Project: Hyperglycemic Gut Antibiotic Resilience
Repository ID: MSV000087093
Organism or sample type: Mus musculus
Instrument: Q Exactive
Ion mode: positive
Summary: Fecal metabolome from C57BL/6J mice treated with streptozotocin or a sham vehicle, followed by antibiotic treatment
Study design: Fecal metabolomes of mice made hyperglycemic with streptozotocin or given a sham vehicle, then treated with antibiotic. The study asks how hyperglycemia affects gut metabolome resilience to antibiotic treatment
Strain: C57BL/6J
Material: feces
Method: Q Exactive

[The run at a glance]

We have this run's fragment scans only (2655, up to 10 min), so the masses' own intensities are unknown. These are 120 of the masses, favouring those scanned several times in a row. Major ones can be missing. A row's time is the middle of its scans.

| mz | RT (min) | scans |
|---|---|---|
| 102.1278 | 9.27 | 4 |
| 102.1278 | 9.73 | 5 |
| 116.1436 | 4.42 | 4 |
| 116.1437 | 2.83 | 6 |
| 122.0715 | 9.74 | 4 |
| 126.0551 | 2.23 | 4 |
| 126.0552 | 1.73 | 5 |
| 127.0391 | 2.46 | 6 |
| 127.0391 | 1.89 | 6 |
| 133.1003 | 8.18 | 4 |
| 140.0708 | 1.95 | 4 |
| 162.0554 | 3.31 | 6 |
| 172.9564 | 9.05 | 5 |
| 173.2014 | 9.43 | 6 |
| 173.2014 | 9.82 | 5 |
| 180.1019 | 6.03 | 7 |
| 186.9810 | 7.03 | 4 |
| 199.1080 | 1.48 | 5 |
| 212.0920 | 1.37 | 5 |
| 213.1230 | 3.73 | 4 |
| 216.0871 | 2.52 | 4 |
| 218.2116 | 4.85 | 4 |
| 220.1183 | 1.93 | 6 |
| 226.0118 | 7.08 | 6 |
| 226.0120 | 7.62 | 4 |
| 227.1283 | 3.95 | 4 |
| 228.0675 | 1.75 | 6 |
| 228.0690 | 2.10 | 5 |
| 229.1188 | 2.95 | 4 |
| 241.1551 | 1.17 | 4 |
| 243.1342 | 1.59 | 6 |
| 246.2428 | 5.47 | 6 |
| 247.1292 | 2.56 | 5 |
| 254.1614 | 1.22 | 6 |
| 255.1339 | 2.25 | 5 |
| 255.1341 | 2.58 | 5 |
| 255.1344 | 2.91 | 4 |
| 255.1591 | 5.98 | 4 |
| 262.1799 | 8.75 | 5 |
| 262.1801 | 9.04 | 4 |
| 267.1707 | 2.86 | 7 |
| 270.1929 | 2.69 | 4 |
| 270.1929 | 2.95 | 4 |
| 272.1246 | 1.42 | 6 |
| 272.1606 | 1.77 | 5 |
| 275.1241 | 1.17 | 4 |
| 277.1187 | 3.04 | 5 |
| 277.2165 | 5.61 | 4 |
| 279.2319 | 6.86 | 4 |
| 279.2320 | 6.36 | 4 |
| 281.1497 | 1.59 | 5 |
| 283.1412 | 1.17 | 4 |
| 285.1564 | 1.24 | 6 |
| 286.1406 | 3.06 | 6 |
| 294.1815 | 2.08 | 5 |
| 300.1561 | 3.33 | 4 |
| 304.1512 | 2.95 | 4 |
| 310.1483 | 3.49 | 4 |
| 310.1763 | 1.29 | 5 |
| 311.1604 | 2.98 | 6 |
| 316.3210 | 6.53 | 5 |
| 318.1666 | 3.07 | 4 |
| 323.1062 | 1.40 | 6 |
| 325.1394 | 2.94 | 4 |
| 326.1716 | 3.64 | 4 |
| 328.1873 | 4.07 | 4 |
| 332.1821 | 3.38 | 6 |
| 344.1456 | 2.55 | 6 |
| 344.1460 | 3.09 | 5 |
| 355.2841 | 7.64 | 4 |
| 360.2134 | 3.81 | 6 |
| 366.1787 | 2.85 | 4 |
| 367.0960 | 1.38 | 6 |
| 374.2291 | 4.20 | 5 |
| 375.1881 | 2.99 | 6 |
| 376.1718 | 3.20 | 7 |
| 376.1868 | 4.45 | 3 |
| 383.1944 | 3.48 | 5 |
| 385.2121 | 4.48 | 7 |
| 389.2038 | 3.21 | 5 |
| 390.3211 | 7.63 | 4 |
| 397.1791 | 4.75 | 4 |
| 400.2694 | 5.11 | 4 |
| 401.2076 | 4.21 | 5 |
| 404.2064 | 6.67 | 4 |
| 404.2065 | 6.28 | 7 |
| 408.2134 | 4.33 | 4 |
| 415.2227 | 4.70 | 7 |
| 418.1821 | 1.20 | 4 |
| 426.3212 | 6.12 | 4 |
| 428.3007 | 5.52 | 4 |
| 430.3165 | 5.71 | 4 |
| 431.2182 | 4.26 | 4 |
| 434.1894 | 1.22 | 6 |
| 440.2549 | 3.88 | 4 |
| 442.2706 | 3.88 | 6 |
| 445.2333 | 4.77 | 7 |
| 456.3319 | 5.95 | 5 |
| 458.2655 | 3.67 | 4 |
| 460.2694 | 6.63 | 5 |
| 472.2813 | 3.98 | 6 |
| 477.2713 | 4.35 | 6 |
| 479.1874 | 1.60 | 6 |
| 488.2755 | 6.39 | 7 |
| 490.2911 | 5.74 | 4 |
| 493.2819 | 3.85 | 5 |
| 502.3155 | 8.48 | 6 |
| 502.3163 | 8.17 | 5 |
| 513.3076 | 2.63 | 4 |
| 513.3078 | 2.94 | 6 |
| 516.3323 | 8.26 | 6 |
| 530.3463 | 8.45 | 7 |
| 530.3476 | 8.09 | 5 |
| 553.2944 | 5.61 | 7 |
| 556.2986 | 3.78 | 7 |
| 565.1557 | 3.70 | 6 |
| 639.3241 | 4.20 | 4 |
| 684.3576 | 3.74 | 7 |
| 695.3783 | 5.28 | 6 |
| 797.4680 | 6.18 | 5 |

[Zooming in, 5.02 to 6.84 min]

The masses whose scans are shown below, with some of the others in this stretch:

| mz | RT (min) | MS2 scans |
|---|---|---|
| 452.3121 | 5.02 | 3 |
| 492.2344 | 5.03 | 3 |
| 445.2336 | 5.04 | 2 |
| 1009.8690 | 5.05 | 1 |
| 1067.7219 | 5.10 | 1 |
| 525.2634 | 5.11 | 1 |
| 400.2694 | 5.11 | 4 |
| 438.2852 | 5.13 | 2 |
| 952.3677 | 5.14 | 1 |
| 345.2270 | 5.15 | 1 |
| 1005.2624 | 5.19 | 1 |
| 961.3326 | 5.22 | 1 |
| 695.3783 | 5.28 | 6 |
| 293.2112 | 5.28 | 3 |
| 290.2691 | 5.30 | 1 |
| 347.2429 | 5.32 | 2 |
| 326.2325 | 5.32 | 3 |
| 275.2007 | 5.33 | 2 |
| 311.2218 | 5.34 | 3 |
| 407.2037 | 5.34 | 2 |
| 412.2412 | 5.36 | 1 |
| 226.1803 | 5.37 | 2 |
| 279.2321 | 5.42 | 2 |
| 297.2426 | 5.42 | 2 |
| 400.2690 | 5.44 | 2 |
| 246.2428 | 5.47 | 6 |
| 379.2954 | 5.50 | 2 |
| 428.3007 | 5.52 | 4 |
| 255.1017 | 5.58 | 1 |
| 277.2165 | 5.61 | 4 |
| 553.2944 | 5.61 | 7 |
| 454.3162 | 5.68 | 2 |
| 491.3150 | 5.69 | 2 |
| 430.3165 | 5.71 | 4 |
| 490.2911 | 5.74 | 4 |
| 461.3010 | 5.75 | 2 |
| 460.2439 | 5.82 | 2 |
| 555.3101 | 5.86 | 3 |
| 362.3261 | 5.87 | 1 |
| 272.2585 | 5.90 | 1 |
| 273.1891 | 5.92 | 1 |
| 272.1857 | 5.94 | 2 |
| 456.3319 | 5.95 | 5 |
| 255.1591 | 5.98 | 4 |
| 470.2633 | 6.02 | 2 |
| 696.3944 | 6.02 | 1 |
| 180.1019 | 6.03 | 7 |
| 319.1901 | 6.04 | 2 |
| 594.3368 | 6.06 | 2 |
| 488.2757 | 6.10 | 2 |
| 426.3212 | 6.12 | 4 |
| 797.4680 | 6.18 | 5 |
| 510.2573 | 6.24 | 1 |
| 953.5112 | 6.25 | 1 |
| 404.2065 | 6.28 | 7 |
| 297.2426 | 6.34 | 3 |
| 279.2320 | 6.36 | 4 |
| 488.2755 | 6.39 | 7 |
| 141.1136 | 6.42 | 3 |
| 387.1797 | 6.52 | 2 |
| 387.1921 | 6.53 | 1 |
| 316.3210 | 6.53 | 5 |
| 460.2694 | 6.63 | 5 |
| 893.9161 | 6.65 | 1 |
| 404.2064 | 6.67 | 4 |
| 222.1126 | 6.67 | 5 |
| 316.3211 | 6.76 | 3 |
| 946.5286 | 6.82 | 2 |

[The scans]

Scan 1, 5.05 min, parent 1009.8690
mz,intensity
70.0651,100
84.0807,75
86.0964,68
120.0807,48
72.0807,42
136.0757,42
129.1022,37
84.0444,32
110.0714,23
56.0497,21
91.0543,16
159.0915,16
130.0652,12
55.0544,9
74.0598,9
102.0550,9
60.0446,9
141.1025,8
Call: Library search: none. No confident formula. By mass alone: 159.0915 C10H11N2+, 141.1025 C7H13N2O+, 136.0757 C8H10NO+, 130.0652 C9H8N+, 129.1022 C6H13N2O+, 120.0807 C8H10N+, 102.0550 C4H8NO2+, 91.0543 C7H7+, 86.0964 C5H12N+, 84.0807 C5H10N+, 84.0444 C4H6NO+, 74.0598 C3H8NO+, 72.0807 C4H10N+, 70.0651 C4H8N+, 60.0446 C2H6NO+, 56.0497 C3H6N+, 55.0544 C4H7+. Possible markers: 159.0915 (tryptophan immonium), 136.0757 (tyrosine immonium), 120.0807 (phenylalanine immonium).

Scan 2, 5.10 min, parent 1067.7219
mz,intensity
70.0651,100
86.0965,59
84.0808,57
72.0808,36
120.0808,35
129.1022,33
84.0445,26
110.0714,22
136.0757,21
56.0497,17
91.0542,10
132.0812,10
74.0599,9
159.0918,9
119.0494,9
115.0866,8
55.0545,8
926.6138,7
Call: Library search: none. No confident formula. By mass alone: 159.0918 C10H11N2+, 136.0757 C8H10NO+, 132.0812 C9H10N+, 129.1022 C6H13N2O+, 120.0808 C8H10N+, 115.0866 C5H11N2O+, 91.0542 C7H7+, 86.0965 C5H12N+, 84.0808 C5H10N+, 84.0445 C4H6NO+, 74.0599 C3H8NO+, 72.0808 C4H10N+, 70.0651 C4H8N+, 56.0497 C3H6N+, 55.0545 C4H7+. Possible markers: 136.0757 (tyrosine immonium), 120.0808 (phenylalanine immonium), 86.0965 (leucine or isoleucine immonium).

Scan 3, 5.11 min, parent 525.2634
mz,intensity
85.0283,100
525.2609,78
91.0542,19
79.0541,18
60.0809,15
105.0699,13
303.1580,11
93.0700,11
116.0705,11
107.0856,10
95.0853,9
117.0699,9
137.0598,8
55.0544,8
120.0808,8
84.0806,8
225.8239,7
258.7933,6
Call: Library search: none. Candidate ion formulas, none certain: C26H41N2O7S+, score 0.19. By mass alone: 120.0808 C8H10N+, 117.0699 C9H9+, 116.0705 C5H10NO2+, 107.0856 C8H11+, 105.0699 C8H9+, 95.0853 C7H11+, 93.0700 C7H9+, 91.0542 C7H7+, 85.0283 C4H5O2+, 84.0806 C5H10N+, 79.0541 C6H7+, 60.0809 C3H10N+, 55.0544 C4H7+. Possible markers: 91.0542 (benzyl or tropylium), 85.0283 (the acylcarnitine marker).

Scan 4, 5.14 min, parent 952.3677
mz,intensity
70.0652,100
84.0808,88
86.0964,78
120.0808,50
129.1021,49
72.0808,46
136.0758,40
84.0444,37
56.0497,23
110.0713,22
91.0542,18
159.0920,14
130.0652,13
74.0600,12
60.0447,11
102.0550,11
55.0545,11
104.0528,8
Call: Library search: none. No confident formula. By mass alone: 159.0920 C10H11N2+, 136.0758 C8H10NO+, 130.0652 C9H8N+, 120.0808 C8H10N+, 110.0713 C5H8N3+, 102.0550 C4H8NO2+, 91.0542 C7H7+, 86.0964 C5H12N+, 84.0808 C5H10N+, 84.0444 C4H6NO+, 74.0600 C3H8NO+, 72.0808 C4H10N+, 70.0652 C4H8N+, 60.0447 C2H6NO+, 56.0497 C3H6N+, 55.0545 C4H7+. Possible markers: 136.0758 (tyrosine immonium), 120.0808 (phenylalanine immonium), 110.0713 (histidine immonium).

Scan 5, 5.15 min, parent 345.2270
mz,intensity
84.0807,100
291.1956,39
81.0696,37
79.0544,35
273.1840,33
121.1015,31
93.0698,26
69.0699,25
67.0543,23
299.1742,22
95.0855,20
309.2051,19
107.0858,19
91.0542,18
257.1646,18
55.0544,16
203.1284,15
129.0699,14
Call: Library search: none. No confident formula. Mass differences fit 2 H2O to 309.2051, 3 H2O to 291.1956. By mass alone: 129.0699 C10H9+, 121.1015 C9H13+, 107.0858 C8H11+, 95.0855 C7H11+, 93.0698 C7H9+, 91.0542 C7H7+, 84.0807 C5H10N+, 81.0696 C6H9+, 79.0544 C6H7+, 69.0699 C5H9+, 67.0543 C5H7+, 55.0544 C4H7+. Possible markers: 91.0542 (benzyl or tropylium), 84.0807 (lysine or pipecolate immonium).

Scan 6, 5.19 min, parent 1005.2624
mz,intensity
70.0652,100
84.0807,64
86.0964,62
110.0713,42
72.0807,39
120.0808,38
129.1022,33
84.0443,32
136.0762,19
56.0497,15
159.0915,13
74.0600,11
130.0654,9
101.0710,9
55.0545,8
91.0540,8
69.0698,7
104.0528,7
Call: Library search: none. No confident formula. By mass alone: 159.0915 C10H11N2+, 136.0762 C8H10NO+, 130.0654 C9H8N+, 129.1022 C6H13N2O+, 120.0808 C8H10N+, 110.0713 C5H8N3+, 101.0710 C4H9N2O+, 91.0540 C7H7+, 86.0964 C5H12N+, 84.0807 C5H10N+, 84.0443 C4H6NO+, 74.0600 C3H8NO+, 72.0807 C4H10N+, 70.0652 C4H8N+, 69.0698 C5H9+, 56.0497 C3H6N+, 55.0545 C4H7+. Possible markers: 136.0762 (tyrosine immonium), 120.0808 (phenylalanine immonium), 110.0713 (histidine immonium).

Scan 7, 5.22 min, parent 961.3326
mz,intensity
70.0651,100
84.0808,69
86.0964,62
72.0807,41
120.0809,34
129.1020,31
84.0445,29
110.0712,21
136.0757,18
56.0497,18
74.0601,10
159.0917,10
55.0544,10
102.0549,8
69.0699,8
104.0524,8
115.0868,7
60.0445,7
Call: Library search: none. No confident formula. By mass alone: 159.0917 C10H11N2+, 136.0757 C8H10NO+, 120.0809 C8H10N+, 115.0868 C5H11N2O+, 110.0712 C5H8N3+, 102.0549 C4H8NO2+, 86.0964 C5H12N+, 84.0808 C5H10N+, 84.0445 C4H6NO+, 74.0601 C3H8NO+, 72.0807 C4H10N+, 70.0651 C4H8N+, 69.0699 C5H9+, 60.0445 C2H6NO+, 56.0497 C3H6N+, 55.0544 C4H7+. Possible markers: 136.0757 (tyrosine immonium), 120.0809 (phenylalanine immonium), 110.0712 (histidine immonium).

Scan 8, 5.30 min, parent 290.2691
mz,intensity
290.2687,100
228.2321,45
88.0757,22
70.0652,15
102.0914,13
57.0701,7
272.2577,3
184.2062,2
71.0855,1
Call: Tentatively 2-[decyl-[2-(2-hydroxyethoxy)ethyl]amino]ethanol, CCCCCCCCCCN(CCO)CCOCCO or a related isomer (C16H35NO3, [M+H]+).
Annotated peaks: 57.0701 C4H9+; 70.0652 C4H8N+; 88.0757 C4H10NO+; 102.0914 C5H12NO+ (C11H24O2 lost); 184.2062 C12H26N+ (C4H10O3 lost); 228.2321 C14H30NO+ (C2H6O2 lost); 272.2577 C16H34NO2+ (H2O lost); 290.2687 precursor

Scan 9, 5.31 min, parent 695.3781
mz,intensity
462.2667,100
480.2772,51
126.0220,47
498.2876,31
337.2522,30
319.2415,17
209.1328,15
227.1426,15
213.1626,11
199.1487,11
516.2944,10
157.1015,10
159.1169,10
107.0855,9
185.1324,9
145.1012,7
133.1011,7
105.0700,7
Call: Tentatively CC(CCC(=O)NCCS(=O)(=O)O)C1CCC2C3C(O)CC4CC(OC5OC(CO)C(O)C(O)C5O)CCC4(C)C3CC(O)C12C or a related isomer (C32H55NO12S, [M+NH4]+).
Structure candidates for C32H55NO12S [M+NH4]+, most likely first: CC(CCC(=O)NCCS(=O)(=O)O)C1CCC2C3C(O)CC4CC(OC5OC(CO)C(O)C(O)C5O)CCC4(C)C3CC(O)C12C, p=20%; none of these, p=80%
Annotated peaks: 105.0700 C8H9+; 107.0855 C8H11+; 126.0220 C2H8NO3S+; 133.1011 C10H13+; 145.1012 C11H13+; 157.1015 C12H13+; 159.1169 C12H15+; 185.1324 C14H17+; 199.1487 C15H19+; 213.1626 C16H21+; 227.1426 C16H19O+; 498.2876 C26H44NO6S+ (C6H15NO6 lost); 516.2944 C29H42NO7+

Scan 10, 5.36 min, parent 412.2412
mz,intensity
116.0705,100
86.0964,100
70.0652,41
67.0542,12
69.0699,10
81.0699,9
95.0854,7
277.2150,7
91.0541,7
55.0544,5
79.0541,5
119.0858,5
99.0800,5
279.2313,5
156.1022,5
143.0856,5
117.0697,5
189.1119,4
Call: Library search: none. No confident formula. By mass alone: 116.0705 C5H10NO2+, 95.0854 C7H11+, 91.0541 C7H7+, 86.0964 C5H12N+, 81.0699 C6H9+, 70.0652 C4H8N+, 69.0699 C5H9+, 67.0542 C5H7+, 55.0544 C4H7+. Possible markers: 86.0964 (leucine or isoleucine immonium), 70.0652 (proline immonium).

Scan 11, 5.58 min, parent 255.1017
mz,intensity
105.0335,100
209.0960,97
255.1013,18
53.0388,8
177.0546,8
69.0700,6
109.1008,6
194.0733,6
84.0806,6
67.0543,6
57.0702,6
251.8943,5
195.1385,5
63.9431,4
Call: Likely Ketoprofen, CC(C(=O)O)c1cccc(C(=O)c2ccccc2)c1 (C16H14O3, [M+H]+). Likely class: Benzene and substituted derivatives.
Structure candidates for C16H14O3 [M+H]+, most likely first: Ketoprofen, CC(C(=O)O)c1cccc(C(=O)c2ccccc2)c1, p=84%; none of these, p=16%
Annotated peaks: 53.0388 C4H5+; 57.0702 C4H9+ (C12H6O3 lost); 67.0543 C5H7+ (C11H8O3 lost); 69.0700 C5H9+ (C11H6O3 lost); 105.0335 C7H5O+ benzoyl; 177.0546 C10H9O3+ (C6H6 lost); 209.0960 C15H13O+ (CH2O2 lost); 255.1013 precursor

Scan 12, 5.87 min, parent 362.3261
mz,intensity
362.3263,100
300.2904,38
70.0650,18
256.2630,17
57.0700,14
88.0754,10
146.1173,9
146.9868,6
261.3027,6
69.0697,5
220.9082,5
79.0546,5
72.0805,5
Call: Tentatively CCCCCCCCCCCCN(CCOCCO)CCOCCO or a related isomer (C20H43NO4, [M+H]+).
Annotated peaks: 57.0700 C4H9+; 69.0697 C5H9+; 70.0650 C4H8N+; 72.0805 C4H10N+; 79.0546 C6H7+; 88.0754 C4H10NO+; 146.1173 C7H16NO2+; 256.2630 C16H34NO+ (C4H10O3 lost); 300.2904 C18H38NO2+ (C2H6O2 lost); 362.3263 precursor

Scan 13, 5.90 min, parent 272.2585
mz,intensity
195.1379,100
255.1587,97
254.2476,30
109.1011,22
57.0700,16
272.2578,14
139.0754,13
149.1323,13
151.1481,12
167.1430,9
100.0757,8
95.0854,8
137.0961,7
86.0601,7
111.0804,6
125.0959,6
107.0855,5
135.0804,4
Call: Ion formula probably C16H34NO2+. Some main peaks are unassigned, so the spectrum may be mixed.

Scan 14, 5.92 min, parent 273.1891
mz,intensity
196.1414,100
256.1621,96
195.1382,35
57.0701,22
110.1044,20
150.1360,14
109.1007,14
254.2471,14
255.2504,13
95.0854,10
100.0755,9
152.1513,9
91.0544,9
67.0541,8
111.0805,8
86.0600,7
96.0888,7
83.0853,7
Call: Ion formula probably C14H26NO4+. The selected precursor is its M+1 isotope peak.

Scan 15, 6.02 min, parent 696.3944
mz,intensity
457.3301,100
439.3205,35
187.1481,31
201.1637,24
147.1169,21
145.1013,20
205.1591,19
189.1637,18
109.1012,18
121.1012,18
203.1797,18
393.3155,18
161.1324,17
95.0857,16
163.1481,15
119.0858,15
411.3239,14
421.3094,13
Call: Likely Medicagenic acid 3-O-b-glucuronide, CC1(C)CCC2(C(=O)O)CCC3(C)C(=CCC4C5(C)CC(O)C(OC6OC(C(=O)O)C(O)C(O)C6O)C(C)(C(=O)O)C5CCC43C)C2C1 or a close isomer (C36H54O12, [M+NH4]+).
Structure candidates for C36H54O12 [M+NH4]+, most likely first: Medicagenic acid 3-O-b-glucuronide, CC1(C)CCC2(C(=O)O)CCC3(C)C(=CCC4C5(C)CC(O)C(OC6OC(C(=O)O)C(O)C(O)C6O)C(C)(C(=O)O)C5CCC43C)C2C1, p=10%; none of these, p=90%
Annotated peaks: 95.0857 C7H11+; 109.1012 C8H13+; 119.0858 C9H11+; 121.1012 C9H13+; 145.1013 C11H13+; 147.1169 C11H15+; 161.1324 C12H17+; 163.1481 C12H19+; 187.1481 C14H19+; 189.1637 C14H21+; 201.1637 C15H21+; 203.1797 C15H23+; 205.1591 C14H21O+; 393.3155 C28H41O+; 411.3239 C28H43O2+; 421.3094 C29H41O2+; 439.3205 C29H43O3+; 457.3301 C29H45O4+

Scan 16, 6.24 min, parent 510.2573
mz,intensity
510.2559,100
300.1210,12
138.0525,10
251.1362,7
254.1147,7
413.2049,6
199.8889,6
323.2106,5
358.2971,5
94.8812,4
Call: Ion C26H37N3NaO6+, likely [M+Na]+ of C26H37N3O6; structure open. This ion alone may not settle the call.
Annotated peaks: 138.0525 C5H9NNaO2+; 251.1362 C11H20N2NaO3+; 300.1210 C15H19NNaO4+; 510.2559 precursor

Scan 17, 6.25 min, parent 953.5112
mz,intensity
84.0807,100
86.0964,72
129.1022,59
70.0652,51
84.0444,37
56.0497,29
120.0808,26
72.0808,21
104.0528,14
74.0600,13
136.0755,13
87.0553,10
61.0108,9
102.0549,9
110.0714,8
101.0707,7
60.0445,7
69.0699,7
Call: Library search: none. No confident formula. By mass alone: 129.1022 C6H13N2O+, 120.0808 C8H10N+, 102.0549 C4H8NO2+, 101.0707 C4H9N2O+, 87.0553 C3H7N2O+, 86.0964 C5H12N+, 84.0807 C5H10N+, 84.0444 C4H6NO+, 74.0600 C3H8NO+, 72.0808 C4H10N+, 70.0652 C4H8N+, 69.0699 C5H9+, 60.0445 C2H6NO+, 56.0497 C3H6N+. Possible markers: 120.0808 (phenylalanine immonium), 86.0964 (leucine or isoleucine immonium), 84.0807 (lysine or pipecolate immonium).

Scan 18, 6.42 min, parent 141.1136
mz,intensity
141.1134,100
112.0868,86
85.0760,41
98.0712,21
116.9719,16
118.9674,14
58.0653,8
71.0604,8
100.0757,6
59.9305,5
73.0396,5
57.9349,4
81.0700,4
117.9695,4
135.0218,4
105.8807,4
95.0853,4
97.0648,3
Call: Tentatively Methenamine, C1N2CN3CN1CN(C2)C3 (C6H12N4, [M+H]+). This spectrum alone may not be enough to confirm it.
Structure candidates for C6H12N4 [M+H]+, most likely first: Methenamine, C1N2CN3CN1CN(C2)C3, p=62%; none of these, p=38%
Annotated peaks: 58.0653 C3H8N+ (C3H5N3 lost); 71.0604 C3H7N2+ (C3H6N2 lost); 85.0760 C4H9N2+ (C2H4N2 lost); 98.0712 C4H8N3+ (C2H5N lost); 112.0868 C5H10N3+ (CH3N lost); 141.1134 precursor

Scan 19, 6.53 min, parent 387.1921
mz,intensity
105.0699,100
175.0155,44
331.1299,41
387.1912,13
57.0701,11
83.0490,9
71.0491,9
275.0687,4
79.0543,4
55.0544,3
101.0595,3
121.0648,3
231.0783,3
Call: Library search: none. Candidate ion formulas, none certain: C19H32O6P+, score 0.12. Mass differences fit C4H8 to 331.1299. By mass alone: 105.0699 C8H9+, 71.0491 C4H7O+, 57.0701 C4H9+.

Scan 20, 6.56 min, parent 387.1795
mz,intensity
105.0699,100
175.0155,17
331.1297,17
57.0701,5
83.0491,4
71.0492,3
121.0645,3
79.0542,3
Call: Ion formula probably C22H27O6+.
Structure candidates for C22H26O6 [M+H]+, most likely first: Cc1ccc(C2OC3COC(c4ccc(C)cc4)OC3C(C(O)CO)O2)cc1, p=49%; none of these, p=51%
Annotated peaks: 57.0701 C4H9+; 83.0491 C5H7O+; 105.0699 C8H9+

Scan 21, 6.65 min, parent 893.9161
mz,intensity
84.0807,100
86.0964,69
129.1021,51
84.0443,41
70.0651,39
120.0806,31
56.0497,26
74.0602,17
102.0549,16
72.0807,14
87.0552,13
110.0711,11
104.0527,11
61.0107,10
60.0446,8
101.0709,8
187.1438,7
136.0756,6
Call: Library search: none. No confident formula. By mass alone: 136.0756 C8H10NO+, 120.0806 C8H10N+, 110.0711 C5H8N3+, 102.0549 C4H8NO2+, 101.0709 C4H9N2O+, 87.0552 C3H7N2O+, 86.0964 C5H12N+, 84.0807 C5H10N+, 84.0443 C4H6NO+, 74.0602 C3H8NO+, 72.0807 C4H10N+, 70.0651 C4H8N+, 60.0446 C2H6NO+, 56.0497 C3H6N+. Possible markers: 120.0806 (phenylalanine immonium), 86.0964 (leucine or isoleucine immonium), 84.0807 (lysine or pipecolate immonium).

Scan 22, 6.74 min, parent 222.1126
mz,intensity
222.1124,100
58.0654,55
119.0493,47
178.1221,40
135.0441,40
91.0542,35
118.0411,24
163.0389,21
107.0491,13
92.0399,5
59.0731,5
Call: The ion is C12H16NO3+.
Annotated peaks: 58.0654 C3H8N+ (C9H8O3 lost); 91.0542 C7H7+ (C5H9NO3 lost); 107.0491 C7H7O+ (C5H9NO2 lost); 118.0411 C8H6O+•; 119.0493 C8H7O+ (C4H9NO2 lost); 135.0441 C8H7O2+ (C4H9NO lost); 163.0389 C9H7O3+ (C3H9N lost); 178.1221 C11H16NO+ (CO2 lost); 222.1124 precursor

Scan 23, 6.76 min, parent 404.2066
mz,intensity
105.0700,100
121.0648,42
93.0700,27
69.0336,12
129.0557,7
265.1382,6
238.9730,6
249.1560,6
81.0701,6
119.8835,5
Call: Ion C22H30NO6+, likely [M+NH4]+ of C22H26O6; structure open.
Structure candidates for C22H26O6 [M+NH4]+, most likely first: Cc1ccc(C2OC3COC(c4ccc(C)cc4)OC3C(C(O)CO)O2)cc1, p=47%; Cc1ccc(C2OCC(C(O)C(O)C3COC(c4ccc(C)cc4)O3)O2)cc1, p=9%; Cc1ccccc1C1OC2COC(c3ccccc3C)OC2C(C(O)CO)O1, p=4%; Cc1ccc(C2OCC(C3OC(c4ccc(C)cc4)OC3C(O)CO)O2)cc1, p=3%; none of these, p=37%
Annotated peaks: 69.0336 C4H5O+; 81.0701 C6H9+; 93.0700 C7H9+; 105.0700 C8H9+; 121.0648 C8H9O+

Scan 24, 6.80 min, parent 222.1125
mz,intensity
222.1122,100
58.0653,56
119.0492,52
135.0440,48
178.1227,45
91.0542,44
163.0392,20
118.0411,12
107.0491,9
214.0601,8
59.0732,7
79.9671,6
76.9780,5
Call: The ion is C12H16NO3+.
Annotated peaks: 58.0653 C3H8N+ (C9H8O3 lost); 91.0542 C7H7+ (C5H9NO3 lost); 107.0491 C7H7O+ (C5H9NO2 lost); 118.0411 C8H6O+•; 119.0492 C8H7O+ (C4H9NO2 lost); 135.0440 C8H7O2+ (C4H9NO lost); 163.0392 C9H7O3+ (C3H9N lost); 178.1227 C11H16NO+ (CO2 lost); 222.1122 precursor

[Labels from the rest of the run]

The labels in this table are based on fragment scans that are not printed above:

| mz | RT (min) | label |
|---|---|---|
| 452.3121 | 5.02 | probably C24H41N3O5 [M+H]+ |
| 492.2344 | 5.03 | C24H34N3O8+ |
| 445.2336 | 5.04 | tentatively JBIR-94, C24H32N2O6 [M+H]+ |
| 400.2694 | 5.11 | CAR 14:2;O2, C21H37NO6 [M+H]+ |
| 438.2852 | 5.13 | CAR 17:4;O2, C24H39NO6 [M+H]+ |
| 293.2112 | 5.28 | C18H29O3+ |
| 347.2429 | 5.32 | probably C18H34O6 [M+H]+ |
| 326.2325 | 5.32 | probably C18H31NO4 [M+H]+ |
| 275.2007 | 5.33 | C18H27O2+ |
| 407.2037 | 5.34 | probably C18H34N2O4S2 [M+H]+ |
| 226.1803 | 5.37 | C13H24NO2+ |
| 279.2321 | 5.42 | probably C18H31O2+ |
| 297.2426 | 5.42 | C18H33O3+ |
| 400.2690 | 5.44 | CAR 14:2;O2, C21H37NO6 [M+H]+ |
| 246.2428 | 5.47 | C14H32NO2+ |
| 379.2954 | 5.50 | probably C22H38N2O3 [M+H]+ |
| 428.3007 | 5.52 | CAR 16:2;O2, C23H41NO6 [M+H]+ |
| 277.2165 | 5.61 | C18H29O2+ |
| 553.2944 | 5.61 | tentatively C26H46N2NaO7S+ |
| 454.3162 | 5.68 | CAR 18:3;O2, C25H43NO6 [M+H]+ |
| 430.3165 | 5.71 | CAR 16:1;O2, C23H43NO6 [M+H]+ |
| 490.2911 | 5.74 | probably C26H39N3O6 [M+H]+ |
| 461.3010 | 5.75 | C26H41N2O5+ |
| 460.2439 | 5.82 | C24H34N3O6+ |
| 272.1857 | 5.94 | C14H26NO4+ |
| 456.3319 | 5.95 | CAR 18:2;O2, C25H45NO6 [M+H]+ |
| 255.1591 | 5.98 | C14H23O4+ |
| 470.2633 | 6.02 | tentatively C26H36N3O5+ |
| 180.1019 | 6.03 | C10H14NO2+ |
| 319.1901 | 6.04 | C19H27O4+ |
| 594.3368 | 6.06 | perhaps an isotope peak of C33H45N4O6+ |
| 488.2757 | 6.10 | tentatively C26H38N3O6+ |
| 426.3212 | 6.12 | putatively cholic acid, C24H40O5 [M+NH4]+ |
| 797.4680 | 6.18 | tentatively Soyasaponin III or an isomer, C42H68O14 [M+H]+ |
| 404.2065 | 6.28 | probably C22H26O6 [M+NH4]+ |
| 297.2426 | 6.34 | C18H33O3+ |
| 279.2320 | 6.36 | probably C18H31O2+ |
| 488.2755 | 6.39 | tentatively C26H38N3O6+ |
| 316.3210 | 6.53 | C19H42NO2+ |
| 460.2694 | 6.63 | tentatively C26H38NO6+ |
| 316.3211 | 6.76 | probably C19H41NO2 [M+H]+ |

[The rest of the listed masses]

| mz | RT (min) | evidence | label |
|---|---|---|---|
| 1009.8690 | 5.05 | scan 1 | no label |
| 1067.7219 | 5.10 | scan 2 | no label |
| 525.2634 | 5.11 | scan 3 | no label |
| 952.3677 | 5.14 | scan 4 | no label |
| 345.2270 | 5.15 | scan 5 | no label |
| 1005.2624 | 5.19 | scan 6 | no label |
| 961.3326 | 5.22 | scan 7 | no label |
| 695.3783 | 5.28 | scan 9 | tentatively CC(CCC(=O)NCCS(=O)(=O)O)C1CCC2C3C(O)CC4CC(OC5OC(CO)C(O)C(O)C5O)CCC4(C)C3CC(O)C12C or an isomer, C32H55NO12S [M+NH4]+ |
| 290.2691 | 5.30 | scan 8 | tentatively 2-[decyl-[2-(2-hydroxyethoxy)ethyl]amino]ethanol or an isomer, C16H35NO3 [M+H]+, usually a lab contaminant |
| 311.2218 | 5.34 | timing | probably [M+H-2H2O]+ of the molecule that gives 347.2429 (C18H34O6) |
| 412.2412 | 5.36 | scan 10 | no label |
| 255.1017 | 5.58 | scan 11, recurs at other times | likely Ketoprofen, C16H14O3 [M+H]+ (perhaps background, or a peak's tail) |
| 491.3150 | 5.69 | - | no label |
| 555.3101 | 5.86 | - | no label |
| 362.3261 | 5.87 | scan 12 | tentatively CCCCCCCCCCCCN(CCOCCO)CCOCCO or an isomer, C20H43NO4 [M+H]+, usually a lab contaminant |
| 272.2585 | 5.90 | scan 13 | tentatively C16H34NO2+ (the spectrum may be mixed) |
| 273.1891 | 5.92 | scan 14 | perhaps an isotope peak of C14H26NO4+ |
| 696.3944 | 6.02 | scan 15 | likely Medicagenic acid 3-O-b-glucuronide or an isomer, C36H54O12 [M+NH4]+ |
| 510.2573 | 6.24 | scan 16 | probably C26H37N3O6 [M+Na]+ |
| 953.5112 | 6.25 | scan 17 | no label |
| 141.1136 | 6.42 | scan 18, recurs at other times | tentatively Methenamine, C6H12N4 [M+H]+, usually a lab contaminant (perhaps background, or a peak's tail) |
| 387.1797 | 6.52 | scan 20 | tentatively C22H27O6+ |
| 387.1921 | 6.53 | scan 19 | no label |
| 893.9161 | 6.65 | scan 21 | no label |
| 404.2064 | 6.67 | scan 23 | probably C22H26O6 [M+NH4]+ |
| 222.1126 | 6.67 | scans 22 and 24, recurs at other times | C12H16NO3+ (perhaps background, or a peak's tail) |
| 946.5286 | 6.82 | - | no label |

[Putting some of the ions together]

- At 5.32 min, 2 masses probably come from one molecule, C18H34O6: 347.2429 [M+H]+ and 311.2218 [M+H-2H2O]+.